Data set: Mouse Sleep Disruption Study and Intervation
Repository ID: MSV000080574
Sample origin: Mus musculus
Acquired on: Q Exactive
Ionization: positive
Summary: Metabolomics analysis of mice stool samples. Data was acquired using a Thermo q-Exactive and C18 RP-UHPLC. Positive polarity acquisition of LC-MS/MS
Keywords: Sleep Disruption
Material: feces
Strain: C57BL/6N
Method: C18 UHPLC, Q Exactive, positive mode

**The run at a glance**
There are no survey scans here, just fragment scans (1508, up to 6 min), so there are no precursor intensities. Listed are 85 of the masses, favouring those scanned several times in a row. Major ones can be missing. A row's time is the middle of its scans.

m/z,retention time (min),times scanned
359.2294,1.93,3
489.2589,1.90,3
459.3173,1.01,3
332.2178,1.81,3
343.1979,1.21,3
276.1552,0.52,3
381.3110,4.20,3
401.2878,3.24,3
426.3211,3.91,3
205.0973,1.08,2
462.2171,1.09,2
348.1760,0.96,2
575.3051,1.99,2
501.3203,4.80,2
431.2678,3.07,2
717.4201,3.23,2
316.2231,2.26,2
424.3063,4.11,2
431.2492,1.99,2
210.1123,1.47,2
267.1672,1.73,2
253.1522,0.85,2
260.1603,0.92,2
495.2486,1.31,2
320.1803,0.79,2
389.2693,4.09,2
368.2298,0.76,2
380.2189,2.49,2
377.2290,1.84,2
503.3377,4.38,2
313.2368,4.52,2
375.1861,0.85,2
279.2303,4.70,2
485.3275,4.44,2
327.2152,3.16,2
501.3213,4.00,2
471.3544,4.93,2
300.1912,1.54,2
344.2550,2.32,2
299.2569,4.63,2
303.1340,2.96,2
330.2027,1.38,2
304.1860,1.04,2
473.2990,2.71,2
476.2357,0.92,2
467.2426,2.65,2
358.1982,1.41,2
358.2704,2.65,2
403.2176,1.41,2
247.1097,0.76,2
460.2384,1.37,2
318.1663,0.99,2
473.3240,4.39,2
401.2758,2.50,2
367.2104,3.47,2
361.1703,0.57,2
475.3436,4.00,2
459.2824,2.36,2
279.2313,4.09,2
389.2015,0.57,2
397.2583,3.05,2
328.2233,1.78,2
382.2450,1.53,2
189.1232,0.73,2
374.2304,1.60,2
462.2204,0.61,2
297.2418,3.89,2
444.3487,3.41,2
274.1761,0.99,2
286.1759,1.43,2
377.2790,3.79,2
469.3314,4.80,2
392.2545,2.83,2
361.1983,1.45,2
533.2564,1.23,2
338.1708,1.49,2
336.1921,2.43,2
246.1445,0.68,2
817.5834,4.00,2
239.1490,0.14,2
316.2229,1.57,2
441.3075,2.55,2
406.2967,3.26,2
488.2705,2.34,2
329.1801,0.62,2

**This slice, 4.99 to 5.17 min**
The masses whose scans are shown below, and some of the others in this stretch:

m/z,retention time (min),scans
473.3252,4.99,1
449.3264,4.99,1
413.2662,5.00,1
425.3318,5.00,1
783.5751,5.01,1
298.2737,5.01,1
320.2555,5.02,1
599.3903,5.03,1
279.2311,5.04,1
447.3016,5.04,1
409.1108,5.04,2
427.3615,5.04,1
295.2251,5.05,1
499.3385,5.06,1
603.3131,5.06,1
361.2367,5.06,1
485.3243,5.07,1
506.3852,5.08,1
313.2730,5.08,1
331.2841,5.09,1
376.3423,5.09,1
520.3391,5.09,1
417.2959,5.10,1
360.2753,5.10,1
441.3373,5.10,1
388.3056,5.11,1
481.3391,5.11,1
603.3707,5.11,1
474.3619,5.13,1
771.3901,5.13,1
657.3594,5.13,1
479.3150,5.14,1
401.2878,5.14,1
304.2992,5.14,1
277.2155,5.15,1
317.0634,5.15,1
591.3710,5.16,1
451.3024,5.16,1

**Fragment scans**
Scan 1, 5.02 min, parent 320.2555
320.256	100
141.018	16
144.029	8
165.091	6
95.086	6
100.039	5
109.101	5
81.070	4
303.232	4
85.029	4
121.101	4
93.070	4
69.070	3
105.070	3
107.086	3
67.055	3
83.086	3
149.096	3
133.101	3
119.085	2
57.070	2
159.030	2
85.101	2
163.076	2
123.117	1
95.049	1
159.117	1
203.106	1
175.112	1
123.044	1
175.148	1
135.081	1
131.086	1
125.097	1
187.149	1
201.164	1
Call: By mass alone: 125.097 C8H13O+, 123.117 C9H15+, 119.085 C9H11+, 109.101 C8H13+, 107.086 C8H11+, 105.070 C8H9+, 100.039 C4H6NO2+, 95.086 C7H11+, 93.070 C7H9+, 85.101 C6H13+, 85.029 C4H5O2+, 83.086 C6H11+, 81.070 C6H9+, 69.070 C5H9+, 67.055 C5H7+, 57.070 C4H9+.

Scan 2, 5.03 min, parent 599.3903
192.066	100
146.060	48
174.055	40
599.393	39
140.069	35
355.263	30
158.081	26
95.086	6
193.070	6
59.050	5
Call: By mass alone: 95.086 C7H11+, 59.050 C3H7O+.

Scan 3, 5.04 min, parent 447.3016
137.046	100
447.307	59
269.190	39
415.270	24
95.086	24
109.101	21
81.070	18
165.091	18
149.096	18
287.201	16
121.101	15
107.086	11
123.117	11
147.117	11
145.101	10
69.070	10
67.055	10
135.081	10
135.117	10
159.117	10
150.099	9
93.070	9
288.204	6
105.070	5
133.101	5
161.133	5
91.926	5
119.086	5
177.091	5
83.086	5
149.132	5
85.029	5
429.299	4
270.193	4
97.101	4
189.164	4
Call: By mass alone: 161.133 C12H17+, 159.117 C12H15+, 147.117 C11H15+, 145.101 C11H13+, 135.117 C10H15+, 133.101 C10H13+, 123.117 C9H15+, 121.101 C9H13+, 119.086 C9H11+, 109.101 C8H13+, 107.086 C8H11+, 105.070 C8H9+, 95.086 C7H11+, 93.070 C7H9+, 81.070 C6H9+, 69.070 C5H9+, 67.055 C5H7+.

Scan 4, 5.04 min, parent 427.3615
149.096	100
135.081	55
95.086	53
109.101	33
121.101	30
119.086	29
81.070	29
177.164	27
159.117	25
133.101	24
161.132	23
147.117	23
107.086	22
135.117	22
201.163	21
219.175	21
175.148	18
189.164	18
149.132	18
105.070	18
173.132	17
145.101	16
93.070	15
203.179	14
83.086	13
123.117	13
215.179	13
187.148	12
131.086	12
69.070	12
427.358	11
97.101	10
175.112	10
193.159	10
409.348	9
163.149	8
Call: Candidate ion formulas, none certain: C23H47N4O3+, score 0.53. Top candidate: [M+H]+ of C23H46N4O3. Under C23H47N4O3+: assigned product ions: 219.175 C15H23O+, 215.179 C16H23+, 203.179 C15H23+, 201.163 C15H21+, 193.159 C13H21O+, 189.164 C14H21+, 187.148 C14H19+, 177.164 C13H21+, 175.148 C13H19+, 175.112 C12H15O+, 173.132 C13H17+, 163.149 C12H19+, 161.132 C12H17+, 159.117 C12H15+, 149.132 C11H17+, 149.096 C10H13O+, 147.117 C11H15+, 145.101 C11H13+, 135.117 C10H15+, 135.081 C9H11O+, 133.101 C10H13+, 131.086 C10H11+, 123.117 C9H15+, 121.101 C9H13+, 119.086 C9H11+, 109.101 C8H13+, 107.086 C8H11+, 105.070 C8H9+, 97.101 C7H13+, 95.086 C7H11+, 93.070 C7H9+, 83.086 C6H11+, 81.070 C6H9+, 69.070 C5H9+.

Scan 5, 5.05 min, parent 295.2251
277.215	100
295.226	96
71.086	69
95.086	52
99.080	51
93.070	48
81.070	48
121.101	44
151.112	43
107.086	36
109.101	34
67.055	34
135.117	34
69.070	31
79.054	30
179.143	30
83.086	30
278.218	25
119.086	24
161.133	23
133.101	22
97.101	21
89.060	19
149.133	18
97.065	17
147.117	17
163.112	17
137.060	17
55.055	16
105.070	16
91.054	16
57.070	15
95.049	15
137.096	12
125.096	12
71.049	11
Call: A weak lead: FA 18:3;O, C18H30O3, [M+H]+.
Assigned peaks: 55.055: C4H7+; 57.070: C4H9+; 67.055: C5H7+; 69.070: C5H9+; 71.049: C4H7O+; 71.086: C5H11+; 79.054: C6H7+; 81.070: C6H9+; 83.086: C6H11+; 91.054: C7H7+; 93.070: C7H9+; 95.049: C6H7O+; 95.086: C7H11+; 97.065: C6H9O+; 97.101: C7H13+; 99.080: C6H11O+; 105.070: C8H9+; 107.086: C8H11+; 109.101: C8H13+; 119.086: C9H11+; 121.101: C9H13+; 125.096: C8H13O+; 133.101: C10H13+; 135.117: C10H15+; 137.060: C8H9O2+; 137.096: C9H13O+; 147.117: C11H15+; 149.133: C11H17+; 151.112: C10H15O+; 161.133: C12H17+; 163.112: C11H15O+; 179.143: C12H19O+; 277.215: C18H29O2+ (H2O lost); 295.226: C18H31O3+ precursor

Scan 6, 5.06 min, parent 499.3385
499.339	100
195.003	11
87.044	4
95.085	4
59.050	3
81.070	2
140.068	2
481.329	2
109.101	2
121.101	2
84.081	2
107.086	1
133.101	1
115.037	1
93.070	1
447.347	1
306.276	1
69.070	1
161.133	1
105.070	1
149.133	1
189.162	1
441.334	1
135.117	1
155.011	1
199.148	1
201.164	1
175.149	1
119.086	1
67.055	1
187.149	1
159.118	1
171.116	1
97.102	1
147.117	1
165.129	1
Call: Mass differences fit H2O to 481.329. By mass alone: 171.116 C13H15+, 161.133 C12H17+, 159.118 C12H15+, 149.133 C11H17+, 147.117 C11H15+, 135.117 C10H15+, 133.101 C10H13+, 121.101 C9H13+, 119.086 C9H11+, 109.101 C8H13+, 107.086 C8H11+, 105.070 C8H9+, 97.102 C7H13+, 95.085 C7H11+, 93.070 C7H9+, 87.044 C4H7O2+, 84.081 C5H10N+, 81.070 C6H9+, 69.070 C5H9+, 67.055 C5H7+, 59.050 C3H7O+.

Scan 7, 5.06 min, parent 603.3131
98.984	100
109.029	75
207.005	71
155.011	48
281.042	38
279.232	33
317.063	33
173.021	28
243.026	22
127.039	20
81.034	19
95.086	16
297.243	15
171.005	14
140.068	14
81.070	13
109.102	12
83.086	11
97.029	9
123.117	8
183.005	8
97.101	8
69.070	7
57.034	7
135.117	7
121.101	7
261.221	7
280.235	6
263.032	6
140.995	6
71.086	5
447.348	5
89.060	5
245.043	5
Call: Tentative composition C26H52O13P+.
Assigned peaks: 57.034: C3H5O+; 69.070: C5H9+; 71.086: C5H11+; 81.034: C5H5O+; 81.070: C6H9+; 83.086: C6H11+; 89.060: C4H9O2+; 95.086: C7H11+; 97.029: C5H5O2+; 97.101: C7H13+; 98.984: H4O4P+; 109.029: C6H5O2+; 109.102: C8H13+; 121.101: C9H13+; 123.117: C9H15+; 127.039: C6H7O3+; 135.117: C10H15+; 140.995: C2H6O5P+; 155.011: C3H8O5P+; 171.005: C3H8O6P+; 173.021: C3H10O6P+; 183.005: C4H8O6P+; 207.005: C6H8O6P+; 243.026: C6H12O8P+; 245.043: C6H14O8P+; 261.221: C18H29O+; 263.032: C9H12O7P+; 279.232: C18H31O2+; 281.042: C9H14O8P+; 297.243: C18H33O3+; 317.063: C9H18O10P+

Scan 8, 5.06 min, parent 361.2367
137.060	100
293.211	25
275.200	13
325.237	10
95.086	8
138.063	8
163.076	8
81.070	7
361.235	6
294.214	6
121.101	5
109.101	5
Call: Composition C22H33O4+; not identified further.
Assigned peaks: 81.070: C6H9+; 95.086: C7H11+; 109.101: C8H13+; 121.101: C9H13+; 137.060: C8H9O2+; 163.076: C10H11O2+; 275.200: C18H27O2+ (C4H6O2 lost); 293.211: C18H29O3+ (C4H4O lost); 361.235: C22H33O4+ precursor

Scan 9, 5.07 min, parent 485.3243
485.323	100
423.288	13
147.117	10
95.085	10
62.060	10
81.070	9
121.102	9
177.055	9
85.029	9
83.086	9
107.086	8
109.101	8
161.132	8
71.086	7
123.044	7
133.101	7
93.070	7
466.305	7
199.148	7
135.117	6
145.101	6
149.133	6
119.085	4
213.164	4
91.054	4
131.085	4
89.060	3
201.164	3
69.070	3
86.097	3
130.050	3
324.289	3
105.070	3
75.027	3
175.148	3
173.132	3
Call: By mass alone: 161.132 C12H17+, 149.133 C11H17+, 147.117 C11H15+, 145.101 C11H13+, 135.117 C10H15+, 133.101 C10H13+, 131.085 C10H11+, 130.050 C5H8NO3+, 121.102 C9H13+, 119.085 C9H11+, 109.101 C8H13+, 107.086 C8H11+, 105.070 C8H9+, 95.085 C7H11+, 93.070 C7H9+, 91.054 C7H7+, 89.060 C4H9O2+, 86.097 C5H12N+, 85.029 C4H5O2+, 83.086 C6H11+, 81.070 C6H9+, 71.086 C5H11+, 69.070 C5H9+, 62.060 C2H8NO+. Candidate ion formulas, none certain: C25H45N2O7+, score 0.16.

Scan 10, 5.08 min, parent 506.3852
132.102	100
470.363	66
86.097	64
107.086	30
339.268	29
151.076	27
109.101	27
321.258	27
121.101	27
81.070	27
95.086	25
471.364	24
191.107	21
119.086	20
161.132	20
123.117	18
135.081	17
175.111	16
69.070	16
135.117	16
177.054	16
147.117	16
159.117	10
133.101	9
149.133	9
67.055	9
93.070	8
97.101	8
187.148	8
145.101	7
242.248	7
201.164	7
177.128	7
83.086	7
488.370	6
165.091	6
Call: Tentatively Ile-CDCA, CCC(C)C(NC(=O)CCC(C)C1CCC2C3C(O)CC4CC(O)CCC4(C)C3CCC12C)C(=O)O or a related isomer (C30H51NO5, [M+H]+). Likely class: Steroids and steroid derivatives.
Assigned peaks: 67.055: C5H7+; 69.070: C5H9+; 81.070: C6H9+; 83.086: C6H11+; 86.097: C5H12N+; 93.070: C7H9+; 95.086: C7H11+; 97.101: C7H13+; 107.086: C8H11+; 109.101: C8H13+; 119.086: C9H11+; 121.101: C9H13+; 123.117: C9H15+; 132.102: C6H14NO2+; 133.101: C10H13+; 135.081: C9H11O+; 135.117: C10H15+; 145.101: C11H13+; 147.117: C11H15+; 149.133: C11H17+; 151.076: C9H11O2+; 159.117: C12H15+; 161.132: C12H17+; 165.091: C10H13O2+; 175.111: C12H15O+; 177.054: C10H9O3+; 177.128: C12H17O+; 187.148: C14H19+; 191.107: C12H15O2+; 201.164: C15H21+; 242.248: C15H32NO+; 470.363: C30H48NO3+ (2 H2O lost)

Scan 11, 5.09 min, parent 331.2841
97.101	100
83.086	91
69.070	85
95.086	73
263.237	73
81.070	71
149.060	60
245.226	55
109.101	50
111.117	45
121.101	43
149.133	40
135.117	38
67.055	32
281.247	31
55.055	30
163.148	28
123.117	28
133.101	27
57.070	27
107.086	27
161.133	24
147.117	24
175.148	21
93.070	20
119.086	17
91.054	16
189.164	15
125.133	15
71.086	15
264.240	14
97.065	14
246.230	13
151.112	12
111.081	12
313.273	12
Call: Likely formula C19H38O4 ([M+H]+, ion C19H39O4+). Likely class: Fatty Acyls.
Assigned peaks: 55.055: C4H7+; 57.070: C4H9+; 67.055: C5H7+; 69.070: C5H9+; 71.086: C5H11+; 81.070: C6H9+; 83.086: C6H11+; 91.054: C7H7+; 93.070: C7H9+; 95.086: C7H11+; 97.065: C6H9O+; 97.101: C7H13+; 107.086: C8H11+; 109.101: C8H13+; 111.081: C7H11O+; 111.117: C8H15+; 119.086: C9H11+; 121.101: C9H13+; 123.117: C9H15+; 125.133: C9H17+; 133.101: C10H13+; 135.117: C10H15+; 147.117: C11H15+; 149.133: C11H17+; 151.112: C10H15O+; 161.133: C12H17+; 163.148: C12H19+; 175.148: C13H19+; 245.226: C18H29+; 263.237: C18H31O+; 281.247: C18H33O2+; 313.273: C19H37O3+ (H2O lost)
Candidates for C19H38O4 [M+H]+, with the chance of each: methyl 9,18-dihydroxyoctadecanoate, COC(=O)CCCCCCCC(O)CCCCCCCCCO 0.18; methyl 10,18-dihydroxyoctadecanoate, COC(=O)CCCCCCCCC(O)CCCCCCCCO 0.16; methyl 9,10-dihydroxyoctadecanoate, CCCCCCCCC(O)C(O)CCCCCCCC(=O)OC 0.04; something else 0.62

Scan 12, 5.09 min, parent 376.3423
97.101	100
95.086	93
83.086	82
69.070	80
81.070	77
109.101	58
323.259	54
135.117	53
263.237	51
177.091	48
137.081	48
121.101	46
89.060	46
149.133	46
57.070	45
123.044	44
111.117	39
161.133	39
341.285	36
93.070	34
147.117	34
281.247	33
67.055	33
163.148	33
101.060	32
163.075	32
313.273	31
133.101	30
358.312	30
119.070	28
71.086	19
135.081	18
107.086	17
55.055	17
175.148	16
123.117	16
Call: Likely formula C21H42O4 ([M+NH4]+, ion C21H46NO4+).
Assigned peaks: 55.055: C4H7+; 57.070: C4H9+; 67.055: C5H7+; 69.070: C5H9+; 71.086: C5H11+; 81.070: C6H9+; 83.086: C6H11+; 93.070: C7H9+; 95.086: C7H11+; 97.101: C7H13+; 101.060: C5H9O2+; 107.086: C8H11+; 109.101: C8H13+; 111.117: C8H15+; 119.070: C5H11O3+; 121.101: C9H13+; 123.117: C9H15+; 133.101: C10H13+; 135.081: C9H11O+; 135.117: C10H15+; 137.081: C5H13O4+; 147.117: C11H15+; 149.133: C11H17+; 161.133: C12H17+; 163.148: C12H19+; 175.148: C13H19+; 263.237: C18H31O+; 281.247: C18H33O2+; 313.273: C19H37O3+

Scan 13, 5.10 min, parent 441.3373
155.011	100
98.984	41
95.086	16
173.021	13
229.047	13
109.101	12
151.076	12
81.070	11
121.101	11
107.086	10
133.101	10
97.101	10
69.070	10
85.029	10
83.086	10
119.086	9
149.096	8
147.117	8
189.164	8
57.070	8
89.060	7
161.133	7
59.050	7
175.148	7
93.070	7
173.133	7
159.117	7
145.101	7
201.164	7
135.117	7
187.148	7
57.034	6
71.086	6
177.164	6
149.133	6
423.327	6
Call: Composition C29H45O3+; not identified further. A better scan would help confirm this. Much of the strong signal is not assigned to this ion.

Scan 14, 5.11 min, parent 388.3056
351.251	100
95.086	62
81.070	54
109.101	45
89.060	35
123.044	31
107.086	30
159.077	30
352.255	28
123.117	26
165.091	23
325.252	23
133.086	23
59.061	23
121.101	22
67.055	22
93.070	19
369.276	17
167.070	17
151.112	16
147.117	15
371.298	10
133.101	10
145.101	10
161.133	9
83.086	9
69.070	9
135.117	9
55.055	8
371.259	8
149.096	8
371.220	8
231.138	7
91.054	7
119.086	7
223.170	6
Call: Tentative composition C21H42NO5+. Another ion of the same compound would help confirm this.
Assigned peaks: 55.055: C4H7+; 67.055: C5H7+; 69.070: C5H9+; 81.070: C6H9+; 83.086: C6H11+; 91.054: C7H7+; 93.070: C7H9+; 95.086: C7H11+; 107.086: C8H11+; 109.101: C8H13+; 119.086: C9H11+; 121.101: C9H13+; 123.044: C7H7O2+; 123.117: C9H15+; 133.101: C10H13+; 135.117: C10H15+; 145.101: C11H13+; 147.117: C11H15+; 149.096: C10H13O+; 151.112: C10H15O+; 161.133: C12H17+; 165.091: C10H13O2+; 167.070: C9H11O3+

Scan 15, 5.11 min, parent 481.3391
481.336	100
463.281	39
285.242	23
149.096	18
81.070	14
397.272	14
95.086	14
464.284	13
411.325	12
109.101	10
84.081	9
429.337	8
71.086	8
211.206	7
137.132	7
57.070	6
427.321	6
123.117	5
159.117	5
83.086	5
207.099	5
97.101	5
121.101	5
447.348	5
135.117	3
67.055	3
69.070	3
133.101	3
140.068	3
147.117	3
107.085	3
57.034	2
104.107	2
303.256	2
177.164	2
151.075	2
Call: By mass alone: 159.117 C12H15+, 147.117 C11H15+, 137.132 C10H17+, 135.117 C10H15+, 133.101 C10H13+, 123.117 C9H15+, 121.101 C9H13+, 109.101 C8H13+, 107.085 C8H11+, 104.107 C5H14NO+, 97.101 C7H13+, 95.086 C7H11+, 84.081 C5H10N+, 83.086 C6H11+, 81.070 C6H9+, 71.086 C5H11+, 69.070 C5H9+, 67.055 C5H7+, 57.070 C4H9+, 57.034 C3H5O+.

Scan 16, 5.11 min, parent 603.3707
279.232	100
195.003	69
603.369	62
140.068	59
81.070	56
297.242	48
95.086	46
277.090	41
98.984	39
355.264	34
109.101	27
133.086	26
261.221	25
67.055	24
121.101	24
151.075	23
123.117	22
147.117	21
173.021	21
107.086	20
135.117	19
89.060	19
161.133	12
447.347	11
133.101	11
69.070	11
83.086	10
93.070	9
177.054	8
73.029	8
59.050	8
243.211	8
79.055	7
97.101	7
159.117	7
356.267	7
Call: By mass alone: 161.133 C12H17+, 159.117 C12H15+, 147.117 C11H15+, 135.117 C10H15+, 133.101 C10H13+, 123.117 C9H15+, 121.101 C9H13+, 109.101 C8H13+, 107.086 C8H11+, 97.101 C7H13+, 95.086 C7H11+, 93.070 C7H9+, 89.060 C4H9O2+, 83.086 C6H11+, 81.070 C6H9+, 79.055 C6H7+, 73.029 C3H5O2+, 69.070 C5H9+, 67.055 C5H7+, 59.050 C3H7O+.

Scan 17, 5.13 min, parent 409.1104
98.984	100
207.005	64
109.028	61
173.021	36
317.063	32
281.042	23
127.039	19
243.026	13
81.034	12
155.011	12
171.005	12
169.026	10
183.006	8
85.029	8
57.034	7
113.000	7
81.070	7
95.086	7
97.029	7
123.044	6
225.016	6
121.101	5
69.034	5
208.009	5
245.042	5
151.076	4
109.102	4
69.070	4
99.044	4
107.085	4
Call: By mass alone: 121.101 C9H13+, 95.086 C7H11+, 85.029 C4H5O2+, 81.070 C6H9+, 69.034 C4H5O+, 57.034 C3H5O+. Candidate ion formulas, none certain: C17H22NaO10+, score 0.30; C21H22NaO5S+, score 0.15.

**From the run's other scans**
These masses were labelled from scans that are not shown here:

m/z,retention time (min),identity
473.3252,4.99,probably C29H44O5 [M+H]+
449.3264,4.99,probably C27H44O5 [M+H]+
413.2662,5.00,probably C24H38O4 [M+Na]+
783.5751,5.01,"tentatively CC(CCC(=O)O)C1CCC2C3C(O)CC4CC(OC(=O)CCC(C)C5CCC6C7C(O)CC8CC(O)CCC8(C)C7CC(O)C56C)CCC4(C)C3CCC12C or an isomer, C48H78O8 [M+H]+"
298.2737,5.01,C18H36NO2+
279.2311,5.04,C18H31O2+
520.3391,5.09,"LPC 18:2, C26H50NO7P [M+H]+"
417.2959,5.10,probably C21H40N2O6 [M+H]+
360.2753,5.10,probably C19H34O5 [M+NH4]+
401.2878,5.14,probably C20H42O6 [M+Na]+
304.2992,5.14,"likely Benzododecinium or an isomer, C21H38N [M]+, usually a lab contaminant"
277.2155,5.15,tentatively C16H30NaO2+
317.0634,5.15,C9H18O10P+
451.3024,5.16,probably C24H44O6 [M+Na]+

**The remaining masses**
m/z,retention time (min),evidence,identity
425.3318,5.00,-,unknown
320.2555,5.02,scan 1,unknown
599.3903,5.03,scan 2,unknown
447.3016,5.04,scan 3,unknown
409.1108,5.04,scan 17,unknown
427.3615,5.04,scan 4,unknown
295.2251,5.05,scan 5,"tentatively FA 18:3;O, C18H30O3 [M+H]+"
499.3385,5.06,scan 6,unknown
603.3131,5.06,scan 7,tentatively C26H52O13P+
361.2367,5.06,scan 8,C22H33O4+
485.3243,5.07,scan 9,unknown
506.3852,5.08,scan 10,"tentatively Ile-CDCA or an isomer, C30H51NO5 [M+H]+"
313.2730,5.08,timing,probably [M+H-H2O]+ of the molecule that gives 331.2841 (C19H38O4)
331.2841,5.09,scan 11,probably C19H38O4 [M+H]+
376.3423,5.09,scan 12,probably C21H42O4 [M+NH4]+
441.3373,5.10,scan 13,probably C29H45O3+ (the spectrum may be mixed)
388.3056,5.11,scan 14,tentatively C21H42NO5+
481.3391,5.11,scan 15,unknown
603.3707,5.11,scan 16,unknown
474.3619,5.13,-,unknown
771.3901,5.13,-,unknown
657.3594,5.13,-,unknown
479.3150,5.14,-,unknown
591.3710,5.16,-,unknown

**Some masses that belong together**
- At 5.09 min, 2 masses probably come from one molecule, C19H38O4: 331.2841 [M+H]+ and 313.2730 [M+H-H2O]+.